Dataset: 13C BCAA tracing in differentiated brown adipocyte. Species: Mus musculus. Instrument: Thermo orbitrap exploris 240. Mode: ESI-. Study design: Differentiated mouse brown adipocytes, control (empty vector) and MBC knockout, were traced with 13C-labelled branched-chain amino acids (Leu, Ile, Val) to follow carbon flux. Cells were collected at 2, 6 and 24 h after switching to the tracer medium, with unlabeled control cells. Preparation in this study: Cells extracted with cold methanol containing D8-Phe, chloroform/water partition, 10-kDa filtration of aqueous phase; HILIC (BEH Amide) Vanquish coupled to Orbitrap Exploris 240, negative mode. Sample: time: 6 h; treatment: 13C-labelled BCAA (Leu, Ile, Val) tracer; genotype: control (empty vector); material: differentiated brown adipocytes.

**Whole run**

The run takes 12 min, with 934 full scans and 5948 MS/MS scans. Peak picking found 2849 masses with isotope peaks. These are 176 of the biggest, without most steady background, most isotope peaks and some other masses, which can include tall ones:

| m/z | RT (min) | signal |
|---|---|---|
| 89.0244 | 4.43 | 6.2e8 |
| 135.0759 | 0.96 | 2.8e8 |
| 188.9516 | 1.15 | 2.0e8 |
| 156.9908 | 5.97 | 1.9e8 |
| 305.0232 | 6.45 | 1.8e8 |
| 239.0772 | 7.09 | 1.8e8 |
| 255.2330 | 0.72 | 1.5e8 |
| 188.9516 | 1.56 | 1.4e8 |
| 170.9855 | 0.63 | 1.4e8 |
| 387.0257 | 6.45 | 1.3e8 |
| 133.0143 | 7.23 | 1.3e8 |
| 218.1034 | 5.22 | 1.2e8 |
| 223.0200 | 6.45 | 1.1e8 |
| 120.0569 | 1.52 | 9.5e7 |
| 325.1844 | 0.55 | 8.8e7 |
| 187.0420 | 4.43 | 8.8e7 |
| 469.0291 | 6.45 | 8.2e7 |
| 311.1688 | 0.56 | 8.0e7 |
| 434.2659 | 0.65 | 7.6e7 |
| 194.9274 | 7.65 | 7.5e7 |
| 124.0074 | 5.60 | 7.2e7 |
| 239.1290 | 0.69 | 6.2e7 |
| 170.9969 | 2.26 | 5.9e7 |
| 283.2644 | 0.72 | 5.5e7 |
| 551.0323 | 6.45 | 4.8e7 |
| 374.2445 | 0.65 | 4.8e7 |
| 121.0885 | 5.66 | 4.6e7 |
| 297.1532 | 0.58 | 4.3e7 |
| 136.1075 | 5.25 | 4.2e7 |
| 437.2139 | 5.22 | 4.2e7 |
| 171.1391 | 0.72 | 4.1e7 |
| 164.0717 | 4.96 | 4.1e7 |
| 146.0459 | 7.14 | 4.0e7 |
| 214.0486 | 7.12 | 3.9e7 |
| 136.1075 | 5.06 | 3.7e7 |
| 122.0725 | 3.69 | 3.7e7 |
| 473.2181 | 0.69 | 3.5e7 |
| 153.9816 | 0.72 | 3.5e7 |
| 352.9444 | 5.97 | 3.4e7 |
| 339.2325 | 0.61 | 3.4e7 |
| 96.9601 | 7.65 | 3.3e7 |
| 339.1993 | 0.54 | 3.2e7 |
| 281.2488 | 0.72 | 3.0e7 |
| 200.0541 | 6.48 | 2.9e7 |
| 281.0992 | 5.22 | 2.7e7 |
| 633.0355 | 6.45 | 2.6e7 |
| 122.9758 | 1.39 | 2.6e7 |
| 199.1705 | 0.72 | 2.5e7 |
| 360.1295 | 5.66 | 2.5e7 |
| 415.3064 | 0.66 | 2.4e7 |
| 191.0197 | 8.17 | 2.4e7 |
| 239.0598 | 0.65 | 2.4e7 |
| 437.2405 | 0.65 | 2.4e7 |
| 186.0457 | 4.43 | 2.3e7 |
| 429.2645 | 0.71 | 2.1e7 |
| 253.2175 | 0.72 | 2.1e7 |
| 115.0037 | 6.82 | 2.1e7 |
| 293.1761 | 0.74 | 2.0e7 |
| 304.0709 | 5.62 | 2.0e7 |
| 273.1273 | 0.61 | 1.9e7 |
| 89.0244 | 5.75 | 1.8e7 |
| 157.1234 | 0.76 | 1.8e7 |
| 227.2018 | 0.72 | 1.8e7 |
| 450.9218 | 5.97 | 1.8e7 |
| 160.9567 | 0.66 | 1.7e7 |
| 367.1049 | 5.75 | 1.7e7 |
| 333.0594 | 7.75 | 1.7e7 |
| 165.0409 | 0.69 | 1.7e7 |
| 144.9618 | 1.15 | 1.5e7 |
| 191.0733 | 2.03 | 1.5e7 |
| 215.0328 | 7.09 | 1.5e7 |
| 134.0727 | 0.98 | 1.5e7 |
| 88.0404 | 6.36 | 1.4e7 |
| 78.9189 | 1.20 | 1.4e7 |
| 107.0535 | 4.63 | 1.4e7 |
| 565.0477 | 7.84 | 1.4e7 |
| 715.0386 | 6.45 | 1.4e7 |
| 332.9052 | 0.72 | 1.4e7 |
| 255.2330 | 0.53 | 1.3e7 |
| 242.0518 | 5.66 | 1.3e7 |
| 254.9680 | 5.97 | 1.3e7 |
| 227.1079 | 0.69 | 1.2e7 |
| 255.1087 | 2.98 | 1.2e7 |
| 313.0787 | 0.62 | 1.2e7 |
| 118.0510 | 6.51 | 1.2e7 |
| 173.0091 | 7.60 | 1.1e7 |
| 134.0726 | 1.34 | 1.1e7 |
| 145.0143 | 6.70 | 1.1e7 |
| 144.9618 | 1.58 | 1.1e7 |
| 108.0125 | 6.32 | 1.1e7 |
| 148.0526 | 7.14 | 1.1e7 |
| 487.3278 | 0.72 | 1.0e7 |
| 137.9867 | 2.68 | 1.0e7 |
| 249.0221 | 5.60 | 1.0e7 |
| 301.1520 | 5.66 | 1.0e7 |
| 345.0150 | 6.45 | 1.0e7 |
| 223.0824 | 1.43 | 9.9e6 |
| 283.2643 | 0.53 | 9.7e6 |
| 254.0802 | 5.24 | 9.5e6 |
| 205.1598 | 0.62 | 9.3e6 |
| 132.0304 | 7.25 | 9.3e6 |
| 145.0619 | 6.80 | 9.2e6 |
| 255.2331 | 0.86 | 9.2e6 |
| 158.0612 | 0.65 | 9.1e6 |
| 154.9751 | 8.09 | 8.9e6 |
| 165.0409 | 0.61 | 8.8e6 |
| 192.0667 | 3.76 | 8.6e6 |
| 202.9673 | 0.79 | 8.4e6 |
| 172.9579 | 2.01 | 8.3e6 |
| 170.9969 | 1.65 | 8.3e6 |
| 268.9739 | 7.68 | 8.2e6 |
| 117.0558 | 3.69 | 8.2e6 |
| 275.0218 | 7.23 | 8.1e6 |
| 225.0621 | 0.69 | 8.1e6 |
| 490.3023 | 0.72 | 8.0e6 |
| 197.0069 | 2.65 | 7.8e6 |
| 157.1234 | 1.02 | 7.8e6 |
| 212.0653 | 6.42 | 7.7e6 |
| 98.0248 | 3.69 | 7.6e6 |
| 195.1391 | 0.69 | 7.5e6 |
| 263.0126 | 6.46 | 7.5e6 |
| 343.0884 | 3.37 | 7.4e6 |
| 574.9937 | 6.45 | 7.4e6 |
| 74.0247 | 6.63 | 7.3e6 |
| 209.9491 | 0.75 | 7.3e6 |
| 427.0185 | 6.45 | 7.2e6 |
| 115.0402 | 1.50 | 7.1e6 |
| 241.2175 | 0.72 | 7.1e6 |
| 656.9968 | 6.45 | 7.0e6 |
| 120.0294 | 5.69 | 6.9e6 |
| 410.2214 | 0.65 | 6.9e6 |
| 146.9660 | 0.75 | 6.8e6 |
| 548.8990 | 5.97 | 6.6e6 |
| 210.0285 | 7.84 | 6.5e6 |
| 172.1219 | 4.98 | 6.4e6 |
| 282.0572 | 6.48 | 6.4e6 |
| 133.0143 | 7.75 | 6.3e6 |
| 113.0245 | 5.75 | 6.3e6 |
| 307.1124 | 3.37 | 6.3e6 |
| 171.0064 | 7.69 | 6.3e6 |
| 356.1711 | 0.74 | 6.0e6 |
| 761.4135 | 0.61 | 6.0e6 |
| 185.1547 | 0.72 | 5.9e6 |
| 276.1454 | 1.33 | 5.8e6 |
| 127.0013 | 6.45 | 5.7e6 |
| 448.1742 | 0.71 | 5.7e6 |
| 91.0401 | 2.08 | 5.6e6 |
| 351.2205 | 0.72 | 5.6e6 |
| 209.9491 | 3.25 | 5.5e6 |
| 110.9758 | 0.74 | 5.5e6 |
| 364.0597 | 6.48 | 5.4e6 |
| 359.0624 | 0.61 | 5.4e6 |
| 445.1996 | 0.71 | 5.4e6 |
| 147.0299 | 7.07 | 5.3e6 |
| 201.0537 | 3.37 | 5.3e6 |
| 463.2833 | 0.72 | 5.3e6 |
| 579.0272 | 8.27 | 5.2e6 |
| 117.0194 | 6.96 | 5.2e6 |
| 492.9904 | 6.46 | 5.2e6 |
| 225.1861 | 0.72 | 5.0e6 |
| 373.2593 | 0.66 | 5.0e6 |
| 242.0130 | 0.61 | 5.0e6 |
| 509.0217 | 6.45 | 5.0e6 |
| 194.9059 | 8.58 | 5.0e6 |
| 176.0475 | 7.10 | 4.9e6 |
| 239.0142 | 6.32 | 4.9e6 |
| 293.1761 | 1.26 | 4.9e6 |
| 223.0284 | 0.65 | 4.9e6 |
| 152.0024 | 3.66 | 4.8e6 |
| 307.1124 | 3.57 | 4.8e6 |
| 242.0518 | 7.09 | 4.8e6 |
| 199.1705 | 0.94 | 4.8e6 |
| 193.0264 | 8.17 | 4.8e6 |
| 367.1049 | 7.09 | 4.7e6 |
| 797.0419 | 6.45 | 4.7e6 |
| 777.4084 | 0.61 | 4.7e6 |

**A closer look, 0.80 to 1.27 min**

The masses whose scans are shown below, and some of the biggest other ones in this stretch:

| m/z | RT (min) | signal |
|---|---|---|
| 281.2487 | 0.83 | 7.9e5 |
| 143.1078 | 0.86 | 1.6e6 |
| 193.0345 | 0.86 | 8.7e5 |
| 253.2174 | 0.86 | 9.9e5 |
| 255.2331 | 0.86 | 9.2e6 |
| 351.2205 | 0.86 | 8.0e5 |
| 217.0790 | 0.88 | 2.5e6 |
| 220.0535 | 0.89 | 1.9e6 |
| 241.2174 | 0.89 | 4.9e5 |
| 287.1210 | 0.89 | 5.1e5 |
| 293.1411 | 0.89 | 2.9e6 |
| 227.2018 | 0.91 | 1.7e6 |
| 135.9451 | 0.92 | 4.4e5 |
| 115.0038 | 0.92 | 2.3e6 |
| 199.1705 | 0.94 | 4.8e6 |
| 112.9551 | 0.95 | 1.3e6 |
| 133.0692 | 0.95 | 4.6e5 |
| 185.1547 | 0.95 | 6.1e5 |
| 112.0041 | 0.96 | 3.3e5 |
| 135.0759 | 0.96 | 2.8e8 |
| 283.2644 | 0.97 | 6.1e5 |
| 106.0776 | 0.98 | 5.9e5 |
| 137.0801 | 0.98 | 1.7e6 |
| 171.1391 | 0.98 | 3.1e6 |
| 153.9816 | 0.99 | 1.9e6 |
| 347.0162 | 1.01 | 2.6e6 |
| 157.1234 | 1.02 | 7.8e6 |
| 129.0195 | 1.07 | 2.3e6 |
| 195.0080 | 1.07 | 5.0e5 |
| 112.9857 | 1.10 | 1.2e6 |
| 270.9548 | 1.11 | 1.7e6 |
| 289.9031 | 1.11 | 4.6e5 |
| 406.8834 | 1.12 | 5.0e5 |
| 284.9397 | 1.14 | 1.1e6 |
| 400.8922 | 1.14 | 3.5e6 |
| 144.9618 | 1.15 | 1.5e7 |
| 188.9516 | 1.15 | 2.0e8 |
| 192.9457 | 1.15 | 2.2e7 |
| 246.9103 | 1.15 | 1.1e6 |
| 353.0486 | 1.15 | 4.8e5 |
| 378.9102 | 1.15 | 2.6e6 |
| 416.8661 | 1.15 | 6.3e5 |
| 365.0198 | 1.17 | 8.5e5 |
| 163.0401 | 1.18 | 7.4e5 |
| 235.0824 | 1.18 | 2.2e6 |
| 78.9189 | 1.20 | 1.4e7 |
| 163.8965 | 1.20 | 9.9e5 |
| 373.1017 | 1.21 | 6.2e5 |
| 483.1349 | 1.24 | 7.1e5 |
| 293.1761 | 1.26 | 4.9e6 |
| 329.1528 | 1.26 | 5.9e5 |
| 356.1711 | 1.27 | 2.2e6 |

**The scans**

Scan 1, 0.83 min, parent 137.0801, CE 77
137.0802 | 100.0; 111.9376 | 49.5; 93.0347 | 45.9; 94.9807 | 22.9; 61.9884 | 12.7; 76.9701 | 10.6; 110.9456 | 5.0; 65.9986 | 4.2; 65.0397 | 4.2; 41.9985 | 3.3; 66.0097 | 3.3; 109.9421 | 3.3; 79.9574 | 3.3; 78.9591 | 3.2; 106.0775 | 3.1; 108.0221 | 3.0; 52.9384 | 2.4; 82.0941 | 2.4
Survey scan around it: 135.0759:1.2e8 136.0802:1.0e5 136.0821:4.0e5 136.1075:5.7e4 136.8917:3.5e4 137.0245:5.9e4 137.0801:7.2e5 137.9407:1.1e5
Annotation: No confident match or formula.

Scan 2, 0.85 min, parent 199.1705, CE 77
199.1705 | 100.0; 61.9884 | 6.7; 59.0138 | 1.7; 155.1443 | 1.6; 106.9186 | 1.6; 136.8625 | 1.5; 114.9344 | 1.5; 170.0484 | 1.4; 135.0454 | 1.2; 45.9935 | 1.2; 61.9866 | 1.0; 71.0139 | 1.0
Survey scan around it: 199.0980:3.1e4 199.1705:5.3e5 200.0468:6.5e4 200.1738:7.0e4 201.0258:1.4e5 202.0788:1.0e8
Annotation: Assigned ions: 155.1443 C10H19O-, 71.0139 C3H3O2-, 59.0138 C2H3O2-. Best ion formula, uncertain: C12H23O2-. Possibly formed in the source.

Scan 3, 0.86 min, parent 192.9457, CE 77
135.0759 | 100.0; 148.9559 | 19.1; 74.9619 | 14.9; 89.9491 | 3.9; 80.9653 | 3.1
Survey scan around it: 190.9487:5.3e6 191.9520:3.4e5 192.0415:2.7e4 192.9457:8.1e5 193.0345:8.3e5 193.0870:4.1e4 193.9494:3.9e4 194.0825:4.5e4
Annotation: Reads as inorganic or metal-containing ion. The spectrum may be mixed.

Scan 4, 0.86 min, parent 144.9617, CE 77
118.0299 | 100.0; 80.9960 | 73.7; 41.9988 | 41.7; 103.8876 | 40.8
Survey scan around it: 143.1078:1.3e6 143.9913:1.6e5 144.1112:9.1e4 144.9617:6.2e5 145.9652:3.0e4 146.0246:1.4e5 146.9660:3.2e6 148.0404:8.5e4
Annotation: Composition C6H3Cl2-; not identified further. Possibly formed in the source.

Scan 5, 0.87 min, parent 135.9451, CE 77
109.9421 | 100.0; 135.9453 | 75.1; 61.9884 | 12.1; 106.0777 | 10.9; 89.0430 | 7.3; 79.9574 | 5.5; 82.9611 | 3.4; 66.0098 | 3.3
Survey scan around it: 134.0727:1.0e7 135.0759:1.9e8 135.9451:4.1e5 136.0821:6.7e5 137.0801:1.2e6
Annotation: Reads as inorganic or metal-containing ion. The spectrum may be mixed.

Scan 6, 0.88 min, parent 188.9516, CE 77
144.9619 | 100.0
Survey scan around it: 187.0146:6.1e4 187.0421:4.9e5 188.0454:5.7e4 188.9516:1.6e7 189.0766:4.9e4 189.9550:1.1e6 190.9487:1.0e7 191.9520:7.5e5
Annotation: Losses from the precursor: CO2 to 144.9619. Composition C7H3Cl2O2-; not identified further. This scan alone may not settle the call.

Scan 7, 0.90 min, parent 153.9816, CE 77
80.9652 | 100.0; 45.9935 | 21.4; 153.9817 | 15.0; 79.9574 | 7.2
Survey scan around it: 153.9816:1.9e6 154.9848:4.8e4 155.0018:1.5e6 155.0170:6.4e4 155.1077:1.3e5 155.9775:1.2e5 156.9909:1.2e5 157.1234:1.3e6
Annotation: Likely 2-nitroethanesulfonic acid, O=[N+]([O-])CCS(=O)(=O)O (C2H5NO5S, [M-H]-).
Candidates for C2H5NO5S [M-H]-, with the chance of each: 2-nitroethanesulfonic acid, O=[N+]([O-])CCS(=O)(=O)O 80%; other 20%

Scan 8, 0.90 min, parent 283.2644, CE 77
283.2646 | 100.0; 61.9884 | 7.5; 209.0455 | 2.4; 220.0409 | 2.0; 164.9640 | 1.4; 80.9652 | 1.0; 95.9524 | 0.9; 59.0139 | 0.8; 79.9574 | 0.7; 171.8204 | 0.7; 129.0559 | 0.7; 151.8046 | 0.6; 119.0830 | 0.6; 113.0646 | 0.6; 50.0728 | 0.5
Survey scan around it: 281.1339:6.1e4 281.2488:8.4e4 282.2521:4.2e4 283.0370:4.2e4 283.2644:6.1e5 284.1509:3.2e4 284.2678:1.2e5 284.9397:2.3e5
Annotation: Composition C18H35O2-; not identified further.

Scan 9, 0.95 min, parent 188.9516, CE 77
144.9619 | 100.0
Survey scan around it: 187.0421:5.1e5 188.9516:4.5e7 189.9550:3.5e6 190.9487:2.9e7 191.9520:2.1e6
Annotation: Losses from the precursor: CO2 to 144.9619. Likely formula C7H4Cl2O2 ([M-H]-, ion C7H3Cl2O2-). This scan alone may not settle the call.
Candidates for C7H4Cl2O2 [M-H]-, with the chance of each: 2,4-Dichlorobenzoic acid, O=C(O)c1ccc(Cl)cc1Cl 37%; 3,4-dichlorobenzoic acid, O=C(O)c1ccc(Cl)c(Cl)c1 13%; 2,5-dichlorobenzoic acid, O=C(O)c1cc(Cl)ccc1Cl 12%; other 38%

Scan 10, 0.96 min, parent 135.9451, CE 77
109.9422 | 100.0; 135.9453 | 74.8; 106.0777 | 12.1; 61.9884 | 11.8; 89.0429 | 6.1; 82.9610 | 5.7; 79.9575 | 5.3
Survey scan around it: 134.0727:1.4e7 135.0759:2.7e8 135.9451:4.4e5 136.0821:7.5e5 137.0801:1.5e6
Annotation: Reads as inorganic or metal-containing ion. The spectrum may be mixed.

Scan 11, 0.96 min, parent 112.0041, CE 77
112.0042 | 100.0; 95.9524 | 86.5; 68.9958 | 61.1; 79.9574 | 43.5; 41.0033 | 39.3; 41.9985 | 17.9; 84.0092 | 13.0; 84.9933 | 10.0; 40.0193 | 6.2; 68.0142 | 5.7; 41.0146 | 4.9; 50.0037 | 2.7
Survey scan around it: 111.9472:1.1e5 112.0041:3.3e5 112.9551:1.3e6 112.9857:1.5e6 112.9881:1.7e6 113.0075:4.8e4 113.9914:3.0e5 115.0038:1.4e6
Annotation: Losses from the precursor: HCN to 84.9933, CO to 84.0092. Small ions: 84.0092 C3H2NO2-, 68.0142 C3H2NO-, 41.0033 C2HO-, 40.0193 C2H2N-.

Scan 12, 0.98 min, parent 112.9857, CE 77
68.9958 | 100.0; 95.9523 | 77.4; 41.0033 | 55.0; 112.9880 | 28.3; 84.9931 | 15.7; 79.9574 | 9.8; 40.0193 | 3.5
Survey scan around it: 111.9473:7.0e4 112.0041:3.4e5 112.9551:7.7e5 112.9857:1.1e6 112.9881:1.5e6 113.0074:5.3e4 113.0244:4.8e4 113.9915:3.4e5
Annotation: Losses from the precursor: CO2 to 68.9958. Small ions: 41.0033 C2HO-. The spectrum may be mixed.

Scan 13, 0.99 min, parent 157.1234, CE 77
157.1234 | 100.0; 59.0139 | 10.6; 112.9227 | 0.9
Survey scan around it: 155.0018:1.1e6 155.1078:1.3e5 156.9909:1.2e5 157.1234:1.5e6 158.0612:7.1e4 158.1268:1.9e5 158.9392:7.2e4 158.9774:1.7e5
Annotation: Likely formula C9H18O2 ([M-H]-, ion C9H17O2-).
Candidates for C9H18O2 [M-H]-, with the chance of each: 3-ethyl-3,4-dimethylpentanoic acid, CCC(C)(CC(=O)O)C(C)C 4%; 3,5,5-trimethyl-hexanoic acid, CC(CC(=O)O)CC(C)(C)C 4%; Heptyl acetate, CCCCCCCOC(C)=O 4%; other 88%

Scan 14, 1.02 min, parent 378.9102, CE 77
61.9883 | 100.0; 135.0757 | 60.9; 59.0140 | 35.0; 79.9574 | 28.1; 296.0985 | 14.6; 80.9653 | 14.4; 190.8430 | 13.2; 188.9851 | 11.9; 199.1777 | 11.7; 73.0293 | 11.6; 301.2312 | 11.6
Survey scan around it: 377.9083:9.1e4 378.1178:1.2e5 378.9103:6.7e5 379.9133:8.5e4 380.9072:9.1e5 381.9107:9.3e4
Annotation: Composition C14H7Cl4O4-; not identified further. Another ion of the same compound would help confirm this. Some main peaks are unassigned, so the spectrum may be mixed.

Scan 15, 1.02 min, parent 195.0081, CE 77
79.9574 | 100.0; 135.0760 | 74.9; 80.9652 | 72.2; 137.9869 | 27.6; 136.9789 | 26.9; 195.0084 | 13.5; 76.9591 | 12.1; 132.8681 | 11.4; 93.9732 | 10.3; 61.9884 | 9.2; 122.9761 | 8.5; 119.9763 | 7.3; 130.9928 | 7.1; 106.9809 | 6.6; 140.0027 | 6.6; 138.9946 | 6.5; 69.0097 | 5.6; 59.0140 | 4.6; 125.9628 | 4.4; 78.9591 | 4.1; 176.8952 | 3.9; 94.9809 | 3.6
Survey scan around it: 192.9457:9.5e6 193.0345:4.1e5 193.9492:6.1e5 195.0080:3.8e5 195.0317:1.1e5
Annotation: Peaks explained: 137.9869 C2H4NO4S-, 80.9652 HO3S-. Likely formula C4H8N2O5S ([M-H]-, ion C4H7N2O5S-).

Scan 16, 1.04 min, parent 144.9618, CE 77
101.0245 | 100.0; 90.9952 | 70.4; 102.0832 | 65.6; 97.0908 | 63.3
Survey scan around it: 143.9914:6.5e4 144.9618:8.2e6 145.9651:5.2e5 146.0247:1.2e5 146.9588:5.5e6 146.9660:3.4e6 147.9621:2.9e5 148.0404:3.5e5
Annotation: Elutes with scan 9, whose fragments include this mass, so it may be a piece broken off in the ion source. Going by this scan only: Best ion formula, uncertain: C6H3Cl2-. Possibly formed in the source. Some main peaks are unassigned, so the spectrum may be mixed.

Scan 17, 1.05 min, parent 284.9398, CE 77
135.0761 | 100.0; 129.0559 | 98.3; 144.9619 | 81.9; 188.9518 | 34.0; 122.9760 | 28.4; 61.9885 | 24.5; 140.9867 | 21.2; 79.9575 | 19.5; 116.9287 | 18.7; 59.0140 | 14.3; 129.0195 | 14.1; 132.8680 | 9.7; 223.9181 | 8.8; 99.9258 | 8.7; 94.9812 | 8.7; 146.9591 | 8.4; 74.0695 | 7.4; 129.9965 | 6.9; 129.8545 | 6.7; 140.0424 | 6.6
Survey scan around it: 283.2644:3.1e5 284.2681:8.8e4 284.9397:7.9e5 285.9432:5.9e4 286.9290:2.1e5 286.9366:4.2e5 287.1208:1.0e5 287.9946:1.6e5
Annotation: Reads as inorganic or metal-containing ion. This scan alone may not settle the call.

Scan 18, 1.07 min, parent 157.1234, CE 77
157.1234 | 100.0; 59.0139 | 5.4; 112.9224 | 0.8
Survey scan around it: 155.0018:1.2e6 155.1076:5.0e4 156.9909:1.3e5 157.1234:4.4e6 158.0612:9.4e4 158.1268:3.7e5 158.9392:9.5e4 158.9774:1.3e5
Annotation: Likely formula C9H18O2 ([M-H]-, ion C9H17O2-).
Candidates for C9H18O2 [M-H]-, with the chance of each: 3-ethyl-3,4-dimethylpentanoic acid, CCC(C)(CC(=O)O)C(C)C 4%; 3,5,5-trimethyl-hexanoic acid, CC(CC(=O)O)CC(C)(C)C 4%; Heptyl acetate, CCCCCCCOC(C)=O 4%; other 88%

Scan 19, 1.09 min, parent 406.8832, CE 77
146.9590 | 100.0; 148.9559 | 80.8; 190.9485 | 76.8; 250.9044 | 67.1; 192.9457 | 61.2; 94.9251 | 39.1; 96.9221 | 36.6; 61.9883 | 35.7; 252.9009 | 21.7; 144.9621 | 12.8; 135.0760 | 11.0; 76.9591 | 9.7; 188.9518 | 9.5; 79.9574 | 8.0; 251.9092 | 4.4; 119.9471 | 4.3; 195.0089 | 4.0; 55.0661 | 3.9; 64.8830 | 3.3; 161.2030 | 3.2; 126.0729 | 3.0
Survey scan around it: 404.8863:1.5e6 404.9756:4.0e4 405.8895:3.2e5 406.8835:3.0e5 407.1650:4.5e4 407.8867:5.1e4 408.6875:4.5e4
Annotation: Reads as inorganic or metal-containing ion.

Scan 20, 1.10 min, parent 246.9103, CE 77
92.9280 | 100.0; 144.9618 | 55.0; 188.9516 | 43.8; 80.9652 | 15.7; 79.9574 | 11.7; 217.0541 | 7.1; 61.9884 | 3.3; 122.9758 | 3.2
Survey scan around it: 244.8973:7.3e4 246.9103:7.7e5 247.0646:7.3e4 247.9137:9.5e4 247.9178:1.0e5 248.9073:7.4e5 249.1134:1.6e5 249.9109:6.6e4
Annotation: Reads as inorganic or metal-containing ion.

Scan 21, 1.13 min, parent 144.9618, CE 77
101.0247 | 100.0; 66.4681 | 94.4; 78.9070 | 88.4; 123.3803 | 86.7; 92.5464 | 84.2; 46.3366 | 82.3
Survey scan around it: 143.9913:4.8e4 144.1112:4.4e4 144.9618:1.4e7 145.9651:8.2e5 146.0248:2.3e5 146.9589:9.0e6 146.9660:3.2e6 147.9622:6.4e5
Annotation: Appears at about the same time as scan 9, whose fragments include this mass, so it may be a piece formed before the scan. Going by this scan only: Composition C6H3Cl2-; not identified further. Possibly formed in the source. Some main peaks are unassigned, so the spectrum may be mixed.

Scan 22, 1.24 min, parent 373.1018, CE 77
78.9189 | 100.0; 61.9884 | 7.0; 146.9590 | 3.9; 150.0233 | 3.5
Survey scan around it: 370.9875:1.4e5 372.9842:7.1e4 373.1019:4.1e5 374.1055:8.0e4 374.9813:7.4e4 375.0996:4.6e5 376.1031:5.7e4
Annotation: Best ion formula, uncertain: C17H26BrO4-.

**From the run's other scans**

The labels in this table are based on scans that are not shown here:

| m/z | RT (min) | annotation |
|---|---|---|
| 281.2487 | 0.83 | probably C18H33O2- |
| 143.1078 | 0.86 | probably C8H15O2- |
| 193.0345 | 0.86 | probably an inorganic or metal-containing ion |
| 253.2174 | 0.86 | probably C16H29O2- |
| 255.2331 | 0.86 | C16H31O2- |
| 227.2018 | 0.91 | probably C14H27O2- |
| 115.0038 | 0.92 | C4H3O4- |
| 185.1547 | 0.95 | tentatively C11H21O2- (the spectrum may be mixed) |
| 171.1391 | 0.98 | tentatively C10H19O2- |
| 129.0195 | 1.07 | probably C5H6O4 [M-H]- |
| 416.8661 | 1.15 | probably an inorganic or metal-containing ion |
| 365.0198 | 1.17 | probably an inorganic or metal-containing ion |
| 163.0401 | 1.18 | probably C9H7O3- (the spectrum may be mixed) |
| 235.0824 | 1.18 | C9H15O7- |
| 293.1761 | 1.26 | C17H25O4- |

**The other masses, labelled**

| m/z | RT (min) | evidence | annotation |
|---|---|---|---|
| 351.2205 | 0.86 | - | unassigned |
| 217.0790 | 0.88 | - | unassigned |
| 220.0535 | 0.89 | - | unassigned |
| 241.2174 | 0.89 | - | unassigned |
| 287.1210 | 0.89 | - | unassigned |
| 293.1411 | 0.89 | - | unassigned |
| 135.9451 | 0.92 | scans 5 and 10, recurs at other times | probably an inorganic or metal-containing ion (perhaps background, or a peak's tail) |
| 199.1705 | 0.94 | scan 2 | tentatively C12H23O2- |
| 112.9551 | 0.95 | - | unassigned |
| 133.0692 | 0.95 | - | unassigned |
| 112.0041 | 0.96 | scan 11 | unassigned |
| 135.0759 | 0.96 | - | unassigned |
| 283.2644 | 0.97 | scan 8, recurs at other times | probably C18H35O2- (perhaps background, or a peak's tail) |
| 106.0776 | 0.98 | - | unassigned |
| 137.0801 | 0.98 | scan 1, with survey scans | probably an isotope peak of 135.0759 |
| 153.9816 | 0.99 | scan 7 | likely 2-nitroethanesulfonic acid, C2H5NO5S [M-H]- |
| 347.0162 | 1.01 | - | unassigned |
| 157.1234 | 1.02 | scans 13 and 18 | probably C9H18O2 [M-H]- |
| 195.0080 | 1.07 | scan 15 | probably C4H8N2O5S [M-H]- |
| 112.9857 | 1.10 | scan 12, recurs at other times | unassigned (perhaps background, or a peak's tail) |
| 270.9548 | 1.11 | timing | probably [M-H+CH3COONa]- of the molecule that gives 188.9516 (C7H4Cl2O2) |
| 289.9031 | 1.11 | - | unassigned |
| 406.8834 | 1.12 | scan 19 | probably an inorganic or metal-containing ion |
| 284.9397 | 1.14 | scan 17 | probably an inorganic or metal-containing ion |
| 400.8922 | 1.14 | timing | probably [2M+Na-2H]- of the molecule that gives 188.9516 (C7H4Cl2O2) |
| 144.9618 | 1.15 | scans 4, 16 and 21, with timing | C6H3Cl2-, probably an in-source fragment of the molecule that gives 188.9516 (C7H4Cl2O2) |
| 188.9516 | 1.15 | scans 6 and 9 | probably C7H4Cl2O2 [M-H]- |
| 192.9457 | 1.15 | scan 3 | probably an inorganic or metal-containing ion |
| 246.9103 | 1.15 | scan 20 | probably an inorganic or metal-containing ion |
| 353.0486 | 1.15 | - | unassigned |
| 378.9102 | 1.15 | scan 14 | probably C14H7Cl4O4- (the spectrum may be mixed) |
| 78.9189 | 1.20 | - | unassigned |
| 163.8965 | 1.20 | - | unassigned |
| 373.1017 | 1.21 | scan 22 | tentatively C17H26BrO4- |
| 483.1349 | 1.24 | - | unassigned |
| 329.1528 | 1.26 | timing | probably [M+Cl]- of the molecule that gives 293.1761 (C17H26O4) |
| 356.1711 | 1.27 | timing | probably [M+NO3]- of the molecule that gives 293.1761 (C17H26O4) |

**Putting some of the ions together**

- At 1.15 min, 4 masses probably come from one molecule, C7H4Cl2O2: 188.9516 [M-H]-, 270.9548 [M-H+CH3COONa]-, 400.8922 [2M+Na-2H]- and 144.9618 fragment.
- At 1.26 min, 3 masses probably come from one molecule, C17H26O4: 293.1761 [M-H]-, 329.1528 [M+Cl]- and 356.1711 [M+NO3]-.